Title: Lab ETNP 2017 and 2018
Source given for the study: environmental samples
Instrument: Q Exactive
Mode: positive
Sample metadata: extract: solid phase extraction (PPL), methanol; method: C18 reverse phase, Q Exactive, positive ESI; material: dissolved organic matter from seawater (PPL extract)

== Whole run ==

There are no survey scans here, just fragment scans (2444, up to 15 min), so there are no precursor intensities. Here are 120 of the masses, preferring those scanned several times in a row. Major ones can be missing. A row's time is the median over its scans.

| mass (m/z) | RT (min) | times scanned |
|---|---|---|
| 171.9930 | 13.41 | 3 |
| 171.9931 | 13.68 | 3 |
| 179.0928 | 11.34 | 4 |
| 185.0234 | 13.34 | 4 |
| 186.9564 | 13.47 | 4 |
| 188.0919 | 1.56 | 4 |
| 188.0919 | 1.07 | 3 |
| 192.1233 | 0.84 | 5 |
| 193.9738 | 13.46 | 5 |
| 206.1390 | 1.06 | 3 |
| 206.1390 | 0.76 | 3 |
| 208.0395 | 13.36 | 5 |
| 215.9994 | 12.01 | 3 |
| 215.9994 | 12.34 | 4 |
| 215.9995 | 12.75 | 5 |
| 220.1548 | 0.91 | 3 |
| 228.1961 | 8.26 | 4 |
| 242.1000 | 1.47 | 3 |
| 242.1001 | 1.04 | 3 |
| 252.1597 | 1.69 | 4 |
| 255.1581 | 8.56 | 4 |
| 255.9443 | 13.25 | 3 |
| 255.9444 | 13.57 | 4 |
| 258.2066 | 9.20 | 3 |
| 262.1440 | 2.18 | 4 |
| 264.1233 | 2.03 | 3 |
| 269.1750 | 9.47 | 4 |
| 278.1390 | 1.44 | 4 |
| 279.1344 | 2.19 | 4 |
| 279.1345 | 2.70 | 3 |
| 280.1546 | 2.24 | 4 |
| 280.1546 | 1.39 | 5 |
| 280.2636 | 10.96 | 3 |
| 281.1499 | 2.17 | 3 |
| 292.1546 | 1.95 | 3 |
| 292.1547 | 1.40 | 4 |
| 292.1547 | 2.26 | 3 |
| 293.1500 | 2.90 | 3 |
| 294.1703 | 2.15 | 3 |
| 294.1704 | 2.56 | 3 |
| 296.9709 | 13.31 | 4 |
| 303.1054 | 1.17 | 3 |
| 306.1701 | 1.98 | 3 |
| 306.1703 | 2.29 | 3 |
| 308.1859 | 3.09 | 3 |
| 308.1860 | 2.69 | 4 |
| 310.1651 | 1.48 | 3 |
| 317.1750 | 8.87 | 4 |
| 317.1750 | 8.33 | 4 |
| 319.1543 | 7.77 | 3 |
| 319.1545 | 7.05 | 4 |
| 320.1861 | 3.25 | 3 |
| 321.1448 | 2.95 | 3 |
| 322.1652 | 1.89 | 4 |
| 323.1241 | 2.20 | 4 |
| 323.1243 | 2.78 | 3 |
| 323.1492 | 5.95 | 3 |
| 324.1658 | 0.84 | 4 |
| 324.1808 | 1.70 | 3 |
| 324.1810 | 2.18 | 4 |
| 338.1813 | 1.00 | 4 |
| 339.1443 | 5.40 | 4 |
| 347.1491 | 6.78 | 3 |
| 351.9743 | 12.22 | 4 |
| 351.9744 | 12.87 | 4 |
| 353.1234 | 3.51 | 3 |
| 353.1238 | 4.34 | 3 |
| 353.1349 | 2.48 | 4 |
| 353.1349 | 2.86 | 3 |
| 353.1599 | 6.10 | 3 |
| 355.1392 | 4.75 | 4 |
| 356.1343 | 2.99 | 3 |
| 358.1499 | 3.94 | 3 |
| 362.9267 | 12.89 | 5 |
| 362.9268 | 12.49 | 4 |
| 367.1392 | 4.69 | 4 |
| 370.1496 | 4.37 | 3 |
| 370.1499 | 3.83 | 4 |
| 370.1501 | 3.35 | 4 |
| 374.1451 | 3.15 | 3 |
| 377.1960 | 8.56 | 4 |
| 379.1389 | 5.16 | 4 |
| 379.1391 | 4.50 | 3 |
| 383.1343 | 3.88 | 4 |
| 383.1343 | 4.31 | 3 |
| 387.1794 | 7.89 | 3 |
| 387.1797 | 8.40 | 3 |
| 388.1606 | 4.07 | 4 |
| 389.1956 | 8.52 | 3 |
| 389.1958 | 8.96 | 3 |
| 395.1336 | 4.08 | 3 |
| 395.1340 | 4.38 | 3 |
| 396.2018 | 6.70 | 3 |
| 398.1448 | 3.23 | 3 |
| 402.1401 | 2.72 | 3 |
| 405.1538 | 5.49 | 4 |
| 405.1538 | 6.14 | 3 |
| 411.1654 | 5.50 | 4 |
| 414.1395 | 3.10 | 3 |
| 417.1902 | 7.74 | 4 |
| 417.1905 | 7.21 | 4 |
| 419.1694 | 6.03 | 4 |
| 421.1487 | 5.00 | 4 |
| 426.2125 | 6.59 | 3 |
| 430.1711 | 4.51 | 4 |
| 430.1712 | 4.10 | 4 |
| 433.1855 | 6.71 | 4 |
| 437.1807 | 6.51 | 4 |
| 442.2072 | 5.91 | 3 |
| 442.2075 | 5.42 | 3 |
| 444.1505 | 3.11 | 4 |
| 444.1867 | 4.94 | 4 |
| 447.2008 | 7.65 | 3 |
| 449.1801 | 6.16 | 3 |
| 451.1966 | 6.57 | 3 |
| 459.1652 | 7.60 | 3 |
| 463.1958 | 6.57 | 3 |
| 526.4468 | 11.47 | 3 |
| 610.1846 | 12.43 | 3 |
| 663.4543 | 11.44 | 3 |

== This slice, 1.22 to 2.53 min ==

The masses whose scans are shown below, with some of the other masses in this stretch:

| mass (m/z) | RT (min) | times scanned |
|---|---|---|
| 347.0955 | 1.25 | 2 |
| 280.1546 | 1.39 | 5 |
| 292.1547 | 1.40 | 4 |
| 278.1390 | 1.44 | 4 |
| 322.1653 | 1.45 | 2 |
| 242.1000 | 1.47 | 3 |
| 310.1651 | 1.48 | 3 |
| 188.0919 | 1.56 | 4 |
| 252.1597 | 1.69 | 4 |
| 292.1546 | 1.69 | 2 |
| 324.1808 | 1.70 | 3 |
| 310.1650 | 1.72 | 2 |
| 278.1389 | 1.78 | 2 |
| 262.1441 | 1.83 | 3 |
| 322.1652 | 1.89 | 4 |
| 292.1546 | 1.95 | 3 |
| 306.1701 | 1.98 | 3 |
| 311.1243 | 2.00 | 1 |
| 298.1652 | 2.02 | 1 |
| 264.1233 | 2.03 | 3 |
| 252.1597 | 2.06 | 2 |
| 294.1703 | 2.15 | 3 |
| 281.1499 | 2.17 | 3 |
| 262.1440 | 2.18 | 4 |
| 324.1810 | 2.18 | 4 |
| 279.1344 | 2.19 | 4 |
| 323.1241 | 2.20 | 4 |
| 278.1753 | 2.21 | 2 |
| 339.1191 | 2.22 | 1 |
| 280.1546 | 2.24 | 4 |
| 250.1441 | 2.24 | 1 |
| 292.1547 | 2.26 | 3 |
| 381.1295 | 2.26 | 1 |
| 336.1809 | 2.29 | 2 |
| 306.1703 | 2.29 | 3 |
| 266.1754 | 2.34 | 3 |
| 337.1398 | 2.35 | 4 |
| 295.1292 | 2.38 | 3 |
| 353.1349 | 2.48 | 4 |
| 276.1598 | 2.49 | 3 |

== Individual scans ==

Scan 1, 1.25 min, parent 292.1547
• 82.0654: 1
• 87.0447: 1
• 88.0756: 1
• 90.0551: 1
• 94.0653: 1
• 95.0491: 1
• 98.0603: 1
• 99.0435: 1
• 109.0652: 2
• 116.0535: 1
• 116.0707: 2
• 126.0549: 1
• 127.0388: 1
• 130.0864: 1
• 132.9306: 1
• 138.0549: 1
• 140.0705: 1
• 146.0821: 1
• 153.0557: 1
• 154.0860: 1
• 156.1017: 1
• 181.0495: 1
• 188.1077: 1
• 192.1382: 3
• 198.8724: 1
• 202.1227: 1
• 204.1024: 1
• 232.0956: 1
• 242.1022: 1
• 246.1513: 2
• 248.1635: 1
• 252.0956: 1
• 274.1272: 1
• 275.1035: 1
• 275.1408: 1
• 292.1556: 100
Ion C16H22NO4+, likely [M+H]+ of C16H21NO4; structure open. Estimated probability 0.79.
Assigned peaks: 82.0654 C5H8N+ | 87.0447 C4H7O2+ | 88.0756 C4H10NO+ | 90.0551 C3H8NO2+ | 94.0653 C6H8N+ | 95.0491 C6H7O+ | 98.0603 C5H8NO+ | 99.0435 C5H7O2+ | 109.0652 C7H9O+ | 116.0707 C5H10NO2+ | 126.0549 C6H8NO2+ | 127.0388 C6H7O3+ | 130.0864 C6H12NO2+ | 138.0549 C7H8NO2+ | 140.0705 C7H10NO2+ | 146.0821 C6H12NO3+ | 153.0557 C8H9O3+ | 154.0860 C8H12NO2+ | 156.1017 C8H14NO2+ | 181.0495 C9H9O4+ | 188.1077 C12H14NO+ | 192.1382 C12H18NO+ | 202.1227 C13H16NO+ loss of C3H6O3 | 204.1024 C12H14NO2+ loss of C4H8O2 | 292.1556 C16H22NO4+ precursor

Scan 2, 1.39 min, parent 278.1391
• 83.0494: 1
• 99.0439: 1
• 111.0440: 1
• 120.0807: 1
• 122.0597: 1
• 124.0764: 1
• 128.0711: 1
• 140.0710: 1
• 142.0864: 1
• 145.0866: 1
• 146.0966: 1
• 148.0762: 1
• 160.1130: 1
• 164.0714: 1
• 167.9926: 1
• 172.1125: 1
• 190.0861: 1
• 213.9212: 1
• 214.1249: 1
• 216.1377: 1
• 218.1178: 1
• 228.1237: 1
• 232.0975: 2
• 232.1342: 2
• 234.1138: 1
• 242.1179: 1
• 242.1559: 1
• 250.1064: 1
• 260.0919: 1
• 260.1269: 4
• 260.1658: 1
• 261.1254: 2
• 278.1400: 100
Composition C15H20NO4+; not identified further. Estimated probability 0.90.
Assigned peaks: 83.0494 C5H7O+ | 99.0439 C5H7O2+ | 111.0440 C6H7O2+ | 120.0807 C8H10N+ | 122.0597 C7H8NO+ | 124.0764 C7H10NO+ | 128.0711 C6H10NO2+ | 140.0710 C7H10NO2+ | 142.0864 C7H12NO2+ | 145.0866 C7H13O3+ | 146.0966 C10H12N+ | 148.0762 C9H10NO+ | 160.1130 C11H14N+ | 164.0714 C9H10NO2+ | 172.1125 C12H14N+ | 190.0861 C11H12NO2+ loss of C4H8O2 | 216.1377 C14H18NO+ loss of CH2O3 | 218.1178 C13H16NO2+ loss of C2H4O2 | 228.1237 C11H18NO4+ loss of C4H2 | 232.0975 C13H14NO3+ loss of C2H6O | 232.1342 C14H18NO2+ loss of CH2O2 | 234.1138 C13H16NO3+ loss of C2H4O | 242.1179 C15H16NO2+ loss of 2 H2O | 278.1400 C15H20NO4+ precursor

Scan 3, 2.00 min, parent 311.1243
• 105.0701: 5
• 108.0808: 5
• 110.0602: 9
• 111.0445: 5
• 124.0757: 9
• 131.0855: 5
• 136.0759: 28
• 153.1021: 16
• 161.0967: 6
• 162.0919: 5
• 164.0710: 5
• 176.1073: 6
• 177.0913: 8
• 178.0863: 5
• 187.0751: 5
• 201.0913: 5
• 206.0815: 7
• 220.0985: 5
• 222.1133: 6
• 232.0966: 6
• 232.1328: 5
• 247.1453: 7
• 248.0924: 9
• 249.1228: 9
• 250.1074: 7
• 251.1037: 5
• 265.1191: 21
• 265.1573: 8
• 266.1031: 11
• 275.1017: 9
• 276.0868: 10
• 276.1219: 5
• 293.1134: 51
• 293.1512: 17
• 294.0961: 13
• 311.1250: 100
[M+H]+ of C14H18N2O6; a weak lead is NC(=O)CCC(NC(Cc1ccc(O)cc1)C(=O)O)C(=O)O or something close to it. Estimated probability 0.54. Likely class: Carboxylic acids and derivatives.
Candidates for C14H18N2O6 [M+H]+, with the chance of each: NC(=O)CCC(NC(Cc1ccc(O)cc1)C(=O)O)C(=O)O (17%) | other (83%)
Assigned peaks: 105.0701 C8H9+ | 108.0808 C7H10N+ | 110.0602 C6H8NO+ | 111.0445 C6H7O2+ | 124.0757 C7H10NO+ | 131.0855 C10H11+ | 136.0759 C8H10NO+ | 153.1021 C8H13N2O+ | 161.0967 C11H13O+ | 162.0919 C10H12NO+ | 164.0710 C9H10NO2+ | 176.1073 C11H14NO+ | 177.0913 C11H13O2+ | 178.0863 C10H12NO2+ | 187.0751 C12H11O2+ | 201.0913 C13H13O2+ | 206.0815 C11H12NO3+ | 222.1133 C12H16NO3+ loss of C2H3NO3 | 232.0966 C13H14NO3+ loss of CH5NO3 | 248.0924 C13H14NO4+ loss of CH5NO2 | 249.1228 C13H17N2O3+ loss of CH2O3 | 250.1074 C13H16NO4+ loss of CH3NO2 | 251.1037 C12H15N2O4+ loss of C2H4O2 | 265.1191 C13H17N2O4+ loss of CH2O2 | 266.1031 C13H16NO5+ loss of CH3NO | 276.0868 C14H14NO5+ loss of H2O + NH3 | 293.1134 C14H17N2O5+ loss of H2O | 311.1250 C14H19N2O6+ precursor

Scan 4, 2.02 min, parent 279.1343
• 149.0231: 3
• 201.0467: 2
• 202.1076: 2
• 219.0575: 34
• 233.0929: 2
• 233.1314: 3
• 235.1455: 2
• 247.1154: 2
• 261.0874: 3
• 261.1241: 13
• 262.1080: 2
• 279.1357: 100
Composition C14H19N2O4+; not identified further. A better scan would help confirm this.

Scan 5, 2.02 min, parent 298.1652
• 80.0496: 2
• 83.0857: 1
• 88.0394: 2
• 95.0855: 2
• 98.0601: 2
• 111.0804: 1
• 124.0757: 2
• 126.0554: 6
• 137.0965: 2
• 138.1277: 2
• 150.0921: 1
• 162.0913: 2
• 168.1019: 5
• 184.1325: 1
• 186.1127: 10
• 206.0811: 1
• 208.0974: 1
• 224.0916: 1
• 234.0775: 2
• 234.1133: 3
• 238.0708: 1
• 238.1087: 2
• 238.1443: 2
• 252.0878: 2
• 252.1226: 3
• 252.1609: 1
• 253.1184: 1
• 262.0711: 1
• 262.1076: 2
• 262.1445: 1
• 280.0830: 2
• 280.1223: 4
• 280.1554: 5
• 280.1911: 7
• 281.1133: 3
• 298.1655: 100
Tentative composition C15H24NO5+. Estimated probability 0.75.
Assigned peaks: 80.0496 C5H6N+ | 83.0857 C6H11+ | 88.0394 C3H6NO2+ | 95.0855 C7H11+ | 98.0601 C5H8NO+ | 111.0804 C7H11O+ | 124.0757 C7H10NO+ | 126.0554 C6H8NO2+ | 137.0965 C9H13O+ | 138.1277 C9H16N+ | 150.0921 C9H12NO+ | 162.0913 C10H12NO+ | 168.1019 C9H14NO2+ | 184.1325 C10H18NO2+ | 186.1127 C9H16NO3+ | 208.0974 C11H14NO3+ loss of C4H10O2 | 224.0916 C11H14NO4+ loss of C4H10O | 234.1133 C13H16NO3+ | 238.1443 C13H20NO3+ loss of C2H4O2 | 252.1226 C13H18NO4+ loss of C2H6O | 262.1445 C15H20NO3+ loss of 2 H2O | 280.1554 C15H22NO4+ loss of H2O | 298.1655 C15H24NO5+ precursor

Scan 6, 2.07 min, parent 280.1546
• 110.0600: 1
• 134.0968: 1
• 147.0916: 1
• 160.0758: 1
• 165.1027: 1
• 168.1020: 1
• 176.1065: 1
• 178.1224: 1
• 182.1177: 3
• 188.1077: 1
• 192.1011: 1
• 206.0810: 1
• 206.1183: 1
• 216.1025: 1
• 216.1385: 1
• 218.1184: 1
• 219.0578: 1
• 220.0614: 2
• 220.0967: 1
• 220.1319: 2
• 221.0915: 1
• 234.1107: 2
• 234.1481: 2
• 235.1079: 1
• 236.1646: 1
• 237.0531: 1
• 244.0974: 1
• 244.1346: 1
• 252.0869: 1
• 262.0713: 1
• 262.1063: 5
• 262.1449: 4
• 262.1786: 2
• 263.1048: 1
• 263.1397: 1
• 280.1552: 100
Composition C15H22NO4+; not identified further.

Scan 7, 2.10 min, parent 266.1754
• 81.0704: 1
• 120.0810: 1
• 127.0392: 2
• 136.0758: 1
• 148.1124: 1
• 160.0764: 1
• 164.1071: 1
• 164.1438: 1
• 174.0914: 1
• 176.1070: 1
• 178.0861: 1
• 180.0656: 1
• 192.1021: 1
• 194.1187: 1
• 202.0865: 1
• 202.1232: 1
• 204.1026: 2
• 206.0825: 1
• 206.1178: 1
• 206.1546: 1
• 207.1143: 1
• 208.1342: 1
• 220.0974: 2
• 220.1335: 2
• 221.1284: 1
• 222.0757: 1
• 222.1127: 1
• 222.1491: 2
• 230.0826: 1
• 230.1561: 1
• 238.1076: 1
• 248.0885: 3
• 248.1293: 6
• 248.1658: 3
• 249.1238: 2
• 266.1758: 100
Tentative composition C15H24NO3+. Estimated probability 0.85.
Assigned peaks: 81.0704 C6H9+ | 120.0810 C8H10N+ | 127.0392 C6H7O3+ | 136.0758 C8H10NO+ | 148.1124 C10H14N+ | 164.1071 C10H14NO+ | 164.1438 C11H18N+ | 176.1070 C11H14NO+ loss of C4H10O2 | 178.0861 C10H12NO2+ loss of C5H12O | 180.0656 C9H10NO3+ loss of C6H14 | 192.1021 C11H14NO2+ loss of C4H10O | 194.1187 C11H16NO2+ loss of C4H8O | 202.1232 C13H16NO+ | 204.1026 C12H14NO2+ | 206.1178 C12H16NO2+ loss of C3H8O | 206.1546 C13H20NO+ loss of C2H4O2 | 208.1342 C12H18NO2+ loss of C3H6O | 220.1335 C13H18NO2+ loss of C2H6O | 222.1127 C12H16NO3+ loss of C3H8 | 222.1491 C13H20NO2+ loss of C2H4O | 248.1658 C15H22NO2+ loss of H2O | 266.1758 C15H24NO3+ precursor

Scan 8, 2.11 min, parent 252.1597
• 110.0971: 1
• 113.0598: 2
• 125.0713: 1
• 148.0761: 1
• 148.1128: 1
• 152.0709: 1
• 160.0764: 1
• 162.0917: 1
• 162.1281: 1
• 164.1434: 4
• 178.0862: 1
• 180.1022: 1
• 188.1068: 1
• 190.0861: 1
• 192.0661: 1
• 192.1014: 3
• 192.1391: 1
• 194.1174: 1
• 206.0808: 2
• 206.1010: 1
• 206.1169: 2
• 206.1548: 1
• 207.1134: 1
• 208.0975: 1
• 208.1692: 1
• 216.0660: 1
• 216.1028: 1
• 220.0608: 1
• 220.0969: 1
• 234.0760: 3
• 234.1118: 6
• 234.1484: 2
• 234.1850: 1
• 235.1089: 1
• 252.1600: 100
Tentative composition C14H22NO3+. Estimated probability 0.60.
Assigned peaks: 110.0971 C7H12N+ | 113.0598 C6H9O2+ | 148.0761 C9H10NO+ | 148.1128 C10H14N+ | 152.0709 C8H10NO2+ | 162.0917 C10H12NO+ loss of C4H10O2 | 162.1281 C11H16N+ loss of C3H6O3 | 164.1434 C11H18N+ loss of C3H4O3 | 178.0862 C10H12NO2+ loss of C4H10O | 180.1022 C10H14NO2+ loss of C4H8O | 188.1068 C12H14NO+ | 190.0861 C11H12NO2+ | 192.1014 C11H14NO2+ loss of C3H8O | 192.1391 C12H18NO+ loss of C2H4O2 | 194.1174 C11H16NO2+ loss of C3H6O | 206.1169 C12H16NO2+ loss of C2H6O | 206.1548 C13H20NO+ loss of CH2O2 | 208.0975 C11H14NO3+ loss of C3H8 | 208.1692 C13H22NO+ loss of CO2 | 234.1484 C14H20NO2+ loss of H2O | 252.1600 C14H22NO3+ precursor

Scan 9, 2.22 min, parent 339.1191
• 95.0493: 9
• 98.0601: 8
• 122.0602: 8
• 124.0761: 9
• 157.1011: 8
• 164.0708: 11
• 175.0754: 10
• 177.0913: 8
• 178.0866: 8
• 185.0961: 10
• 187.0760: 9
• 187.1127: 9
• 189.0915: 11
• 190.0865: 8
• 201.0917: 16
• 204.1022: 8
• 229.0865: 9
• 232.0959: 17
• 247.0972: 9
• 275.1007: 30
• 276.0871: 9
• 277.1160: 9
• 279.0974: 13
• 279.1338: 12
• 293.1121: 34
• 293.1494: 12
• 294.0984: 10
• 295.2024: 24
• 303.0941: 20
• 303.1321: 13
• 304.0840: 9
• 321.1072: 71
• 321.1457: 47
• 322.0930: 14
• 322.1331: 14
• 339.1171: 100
Tentative composition C15H19N2O7+.

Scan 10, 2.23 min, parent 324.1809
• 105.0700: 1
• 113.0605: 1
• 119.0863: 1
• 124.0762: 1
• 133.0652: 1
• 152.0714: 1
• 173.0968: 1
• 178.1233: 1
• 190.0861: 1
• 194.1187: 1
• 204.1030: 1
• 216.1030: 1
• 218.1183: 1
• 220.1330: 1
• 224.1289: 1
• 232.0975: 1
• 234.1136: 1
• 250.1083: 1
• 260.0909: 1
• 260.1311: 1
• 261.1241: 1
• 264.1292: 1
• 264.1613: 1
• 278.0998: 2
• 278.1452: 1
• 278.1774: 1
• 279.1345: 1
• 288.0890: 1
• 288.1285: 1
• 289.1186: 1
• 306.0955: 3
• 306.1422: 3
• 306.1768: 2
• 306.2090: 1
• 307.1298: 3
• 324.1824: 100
Tentative composition C17H26NO5+. A better scan would help confirm this.

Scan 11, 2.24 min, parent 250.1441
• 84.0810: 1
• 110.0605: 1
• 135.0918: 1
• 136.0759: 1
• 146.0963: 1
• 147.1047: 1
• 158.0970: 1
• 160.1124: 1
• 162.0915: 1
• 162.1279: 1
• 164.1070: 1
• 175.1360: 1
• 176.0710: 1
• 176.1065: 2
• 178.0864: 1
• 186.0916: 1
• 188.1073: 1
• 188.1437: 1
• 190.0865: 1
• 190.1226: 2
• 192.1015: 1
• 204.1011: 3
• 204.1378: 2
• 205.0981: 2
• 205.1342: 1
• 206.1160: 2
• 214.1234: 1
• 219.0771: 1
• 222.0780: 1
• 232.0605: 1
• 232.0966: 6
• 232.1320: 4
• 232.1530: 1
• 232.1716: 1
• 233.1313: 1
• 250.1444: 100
Composition C14H20NO3+; not identified further. A better scan would help confirm this.

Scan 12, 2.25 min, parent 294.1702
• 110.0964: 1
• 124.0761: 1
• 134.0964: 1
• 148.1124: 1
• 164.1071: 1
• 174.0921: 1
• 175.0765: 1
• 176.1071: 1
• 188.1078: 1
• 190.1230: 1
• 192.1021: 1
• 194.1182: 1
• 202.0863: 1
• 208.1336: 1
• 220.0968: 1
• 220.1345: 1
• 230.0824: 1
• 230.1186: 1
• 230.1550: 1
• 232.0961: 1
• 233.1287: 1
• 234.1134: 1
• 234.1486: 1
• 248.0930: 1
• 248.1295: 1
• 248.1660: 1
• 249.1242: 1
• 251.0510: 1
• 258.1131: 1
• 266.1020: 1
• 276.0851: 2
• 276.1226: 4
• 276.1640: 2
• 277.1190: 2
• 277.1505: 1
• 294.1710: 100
Tentative composition C16H24NO4+.

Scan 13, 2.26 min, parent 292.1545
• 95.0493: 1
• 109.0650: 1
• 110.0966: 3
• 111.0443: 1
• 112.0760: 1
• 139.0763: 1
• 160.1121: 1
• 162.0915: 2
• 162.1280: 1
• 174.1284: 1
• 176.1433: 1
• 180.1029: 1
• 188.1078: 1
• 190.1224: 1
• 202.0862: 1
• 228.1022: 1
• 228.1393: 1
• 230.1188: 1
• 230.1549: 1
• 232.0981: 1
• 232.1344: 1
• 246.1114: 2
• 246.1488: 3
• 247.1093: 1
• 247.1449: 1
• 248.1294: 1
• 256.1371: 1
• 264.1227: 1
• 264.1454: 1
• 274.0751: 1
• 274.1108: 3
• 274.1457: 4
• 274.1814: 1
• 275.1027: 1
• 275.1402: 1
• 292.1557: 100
Ion C16H22NO4+, likely [M+H]+ of C16H21NO4; structure open. Estimated probability 0.85.
Assigned peaks: 95.0493 C6H7O+ | 109.0650 C7H9O+ | 110.0966 C7H12N+ | 111.0443 C6H7O2+ | 112.0760 C6H10NO+ | 139.0763 C8H11O2+ | 160.1121 C11H14N+ | 162.0915 C10H12NO+ | 162.1280 C11H16N+ | 174.1284 C12H16N+ | 176.1433 C12H18N+ | 180.1029 C10H14NO2+ | 188.1078 C12H14NO+ | 190.1224 C12H16NO+ | 202.0862 C12H12NO2+ loss of C4H10O2 | 228.1022 C14H14NO2+ | 228.1393 C15H18NO+ loss of CH2O2 + H2O | 230.1188 C14H16NO2+ loss of C2H6O2 | 230.1549 C15H20NO+ loss of CH2O3 | 232.0981 C13H14NO3+ loss of C3H8O | 232.1344 C14H18NO2+ loss of C2H4O2 | 246.1488 C15H20NO2+ loss of CH2O2 | 248.1294 C14H18NO3+ loss of C2H4O | 264.1227 C14H18NO4+ loss of C2H4 | 292.1557 C16H22NO4+ precursor

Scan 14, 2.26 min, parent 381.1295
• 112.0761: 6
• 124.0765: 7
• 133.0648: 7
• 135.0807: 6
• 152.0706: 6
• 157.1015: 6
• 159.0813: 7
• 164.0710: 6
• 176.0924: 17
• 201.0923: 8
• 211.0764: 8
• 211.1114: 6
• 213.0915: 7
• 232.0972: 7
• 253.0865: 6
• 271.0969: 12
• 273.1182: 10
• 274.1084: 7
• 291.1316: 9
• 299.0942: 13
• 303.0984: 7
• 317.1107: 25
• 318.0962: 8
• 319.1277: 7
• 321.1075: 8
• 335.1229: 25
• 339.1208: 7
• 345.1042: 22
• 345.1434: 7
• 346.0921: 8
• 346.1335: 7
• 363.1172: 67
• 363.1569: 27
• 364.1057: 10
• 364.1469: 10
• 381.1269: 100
Mass differences fit H2O + NH3 to 346.0921, C2H4O2 to 321.1075. Fragments with one fitting formula: 157.1015 C12H13+, 152.0706 C8H10NO2+, 135.0807 C9H11O+, 112.0761 C6H10NO+. No formula scored well. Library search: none.

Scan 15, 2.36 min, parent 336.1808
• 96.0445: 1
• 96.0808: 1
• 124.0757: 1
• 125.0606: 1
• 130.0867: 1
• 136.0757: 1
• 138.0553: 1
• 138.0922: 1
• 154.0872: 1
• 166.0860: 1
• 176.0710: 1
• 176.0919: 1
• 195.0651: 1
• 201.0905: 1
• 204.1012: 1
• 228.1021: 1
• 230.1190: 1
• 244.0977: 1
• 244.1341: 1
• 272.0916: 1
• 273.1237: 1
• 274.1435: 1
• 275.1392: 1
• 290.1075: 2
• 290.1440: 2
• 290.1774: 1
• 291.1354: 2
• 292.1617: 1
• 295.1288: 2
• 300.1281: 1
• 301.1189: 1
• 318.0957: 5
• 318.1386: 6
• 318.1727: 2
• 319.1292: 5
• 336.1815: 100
Tentative composition C18H26NO5+. A better scan would help confirm this.

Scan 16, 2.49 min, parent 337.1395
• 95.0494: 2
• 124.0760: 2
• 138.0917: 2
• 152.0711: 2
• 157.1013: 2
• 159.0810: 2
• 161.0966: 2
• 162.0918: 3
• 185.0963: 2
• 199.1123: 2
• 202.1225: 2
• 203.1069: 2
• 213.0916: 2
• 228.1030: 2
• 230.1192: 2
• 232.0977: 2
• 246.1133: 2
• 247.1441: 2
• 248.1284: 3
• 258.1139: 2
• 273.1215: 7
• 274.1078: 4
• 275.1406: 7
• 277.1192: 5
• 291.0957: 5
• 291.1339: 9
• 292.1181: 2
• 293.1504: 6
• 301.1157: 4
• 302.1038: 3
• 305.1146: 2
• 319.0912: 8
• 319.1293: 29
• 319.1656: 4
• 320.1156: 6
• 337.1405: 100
Tentative composition C16H21N2O6+. Estimated probability 0.85.
Assigned peaks: 95.0494 C6H7O+ | 124.0760 C7H10NO+ | 138.0917 C8H12NO+ | 152.0711 C8H10NO2+ | 157.1013 C12H13+ | 159.0810 C11H11O+ | 161.0966 C11H13O+ | 162.0918 C10H12NO+ | 185.0963 C13H13O+ | 199.1123 C14H15O+ | 202.1225 C13H16NO+ | 203.1069 C13H15O2+ | 213.0916 C14H13O2+ | 228.1030 C14H14NO2+ | 232.0977 C13H14NO3+ | 246.1133 C14H16NO3+ loss of C2H5NO3 | 247.1441 C14H19N2O2+ loss of C2H2O4 | 248.1284 C14H18NO3+ loss of C2H3NO3 | 273.1215 C12H19NO6+• | 274.1078 C15H16NO4+ loss of CH5NO2 | 277.1192 C14H17N2O4+ loss of C2H4O2 | 291.1339 C15H19N2O4+ loss of CH2O2 | 292.1181 C15H18NO5+ loss of CH3NO | 293.1504 C15H21N2O4+ loss of CO2 | 305.1146 C15H17N2O5+ loss of CH4O | 319.1293 C16H19N2O5+ loss of H2O | 337.1405 C16H21N2O6+ precursor

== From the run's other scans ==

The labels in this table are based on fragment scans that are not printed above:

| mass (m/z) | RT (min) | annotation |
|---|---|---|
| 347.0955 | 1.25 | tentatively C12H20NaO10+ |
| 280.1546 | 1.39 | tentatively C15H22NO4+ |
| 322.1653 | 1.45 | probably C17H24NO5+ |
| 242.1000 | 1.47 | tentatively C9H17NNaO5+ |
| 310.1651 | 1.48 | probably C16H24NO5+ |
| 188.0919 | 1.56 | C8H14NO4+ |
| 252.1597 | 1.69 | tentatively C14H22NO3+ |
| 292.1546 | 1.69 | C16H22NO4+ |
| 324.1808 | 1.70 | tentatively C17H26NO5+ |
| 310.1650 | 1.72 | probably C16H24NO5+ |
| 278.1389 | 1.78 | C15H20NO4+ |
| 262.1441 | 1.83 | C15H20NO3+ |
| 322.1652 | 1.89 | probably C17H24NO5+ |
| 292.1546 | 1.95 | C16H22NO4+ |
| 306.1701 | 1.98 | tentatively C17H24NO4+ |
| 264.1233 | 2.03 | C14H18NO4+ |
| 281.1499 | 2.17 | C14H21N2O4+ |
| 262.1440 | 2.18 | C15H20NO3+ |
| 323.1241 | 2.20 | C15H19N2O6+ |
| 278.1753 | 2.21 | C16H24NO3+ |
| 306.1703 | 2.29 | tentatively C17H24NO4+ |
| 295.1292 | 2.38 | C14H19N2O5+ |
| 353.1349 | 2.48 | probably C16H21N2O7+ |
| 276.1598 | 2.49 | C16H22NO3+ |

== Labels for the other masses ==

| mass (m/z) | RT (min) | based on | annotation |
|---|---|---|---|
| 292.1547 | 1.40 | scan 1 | probably C16H21NO4 [M+H]+ |
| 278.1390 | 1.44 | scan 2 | C15H20NO4+ |
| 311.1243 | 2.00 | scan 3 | tentatively NC(=O)CCC(NC(Cc1ccc(O)cc1)C(=O)O)C(=O)O or an isomer, C14H18N2O6 [M+H]+ |
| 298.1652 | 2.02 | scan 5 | tentatively C15H24NO5+ |
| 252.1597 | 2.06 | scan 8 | tentatively C14H22NO3+ |
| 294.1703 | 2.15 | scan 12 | tentatively C16H24NO4+ |
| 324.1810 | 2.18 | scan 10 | tentatively C17H26NO5+ |
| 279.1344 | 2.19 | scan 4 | probably C14H19N2O4+ |
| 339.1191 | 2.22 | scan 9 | tentatively C15H19N2O7+ |
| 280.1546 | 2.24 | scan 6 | probably C15H22NO4+ |
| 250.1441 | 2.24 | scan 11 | probably C14H20NO3+ |
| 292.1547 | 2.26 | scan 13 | probably C16H21NO4 [M+H]+ |
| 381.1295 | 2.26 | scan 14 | unlabelled |
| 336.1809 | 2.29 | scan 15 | tentatively C18H26NO5+ |
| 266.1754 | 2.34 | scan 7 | tentatively C15H24NO3+ |
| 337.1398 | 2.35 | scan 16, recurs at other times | tentatively C16H21N2O6+ (perhaps background, or a peak's tail) |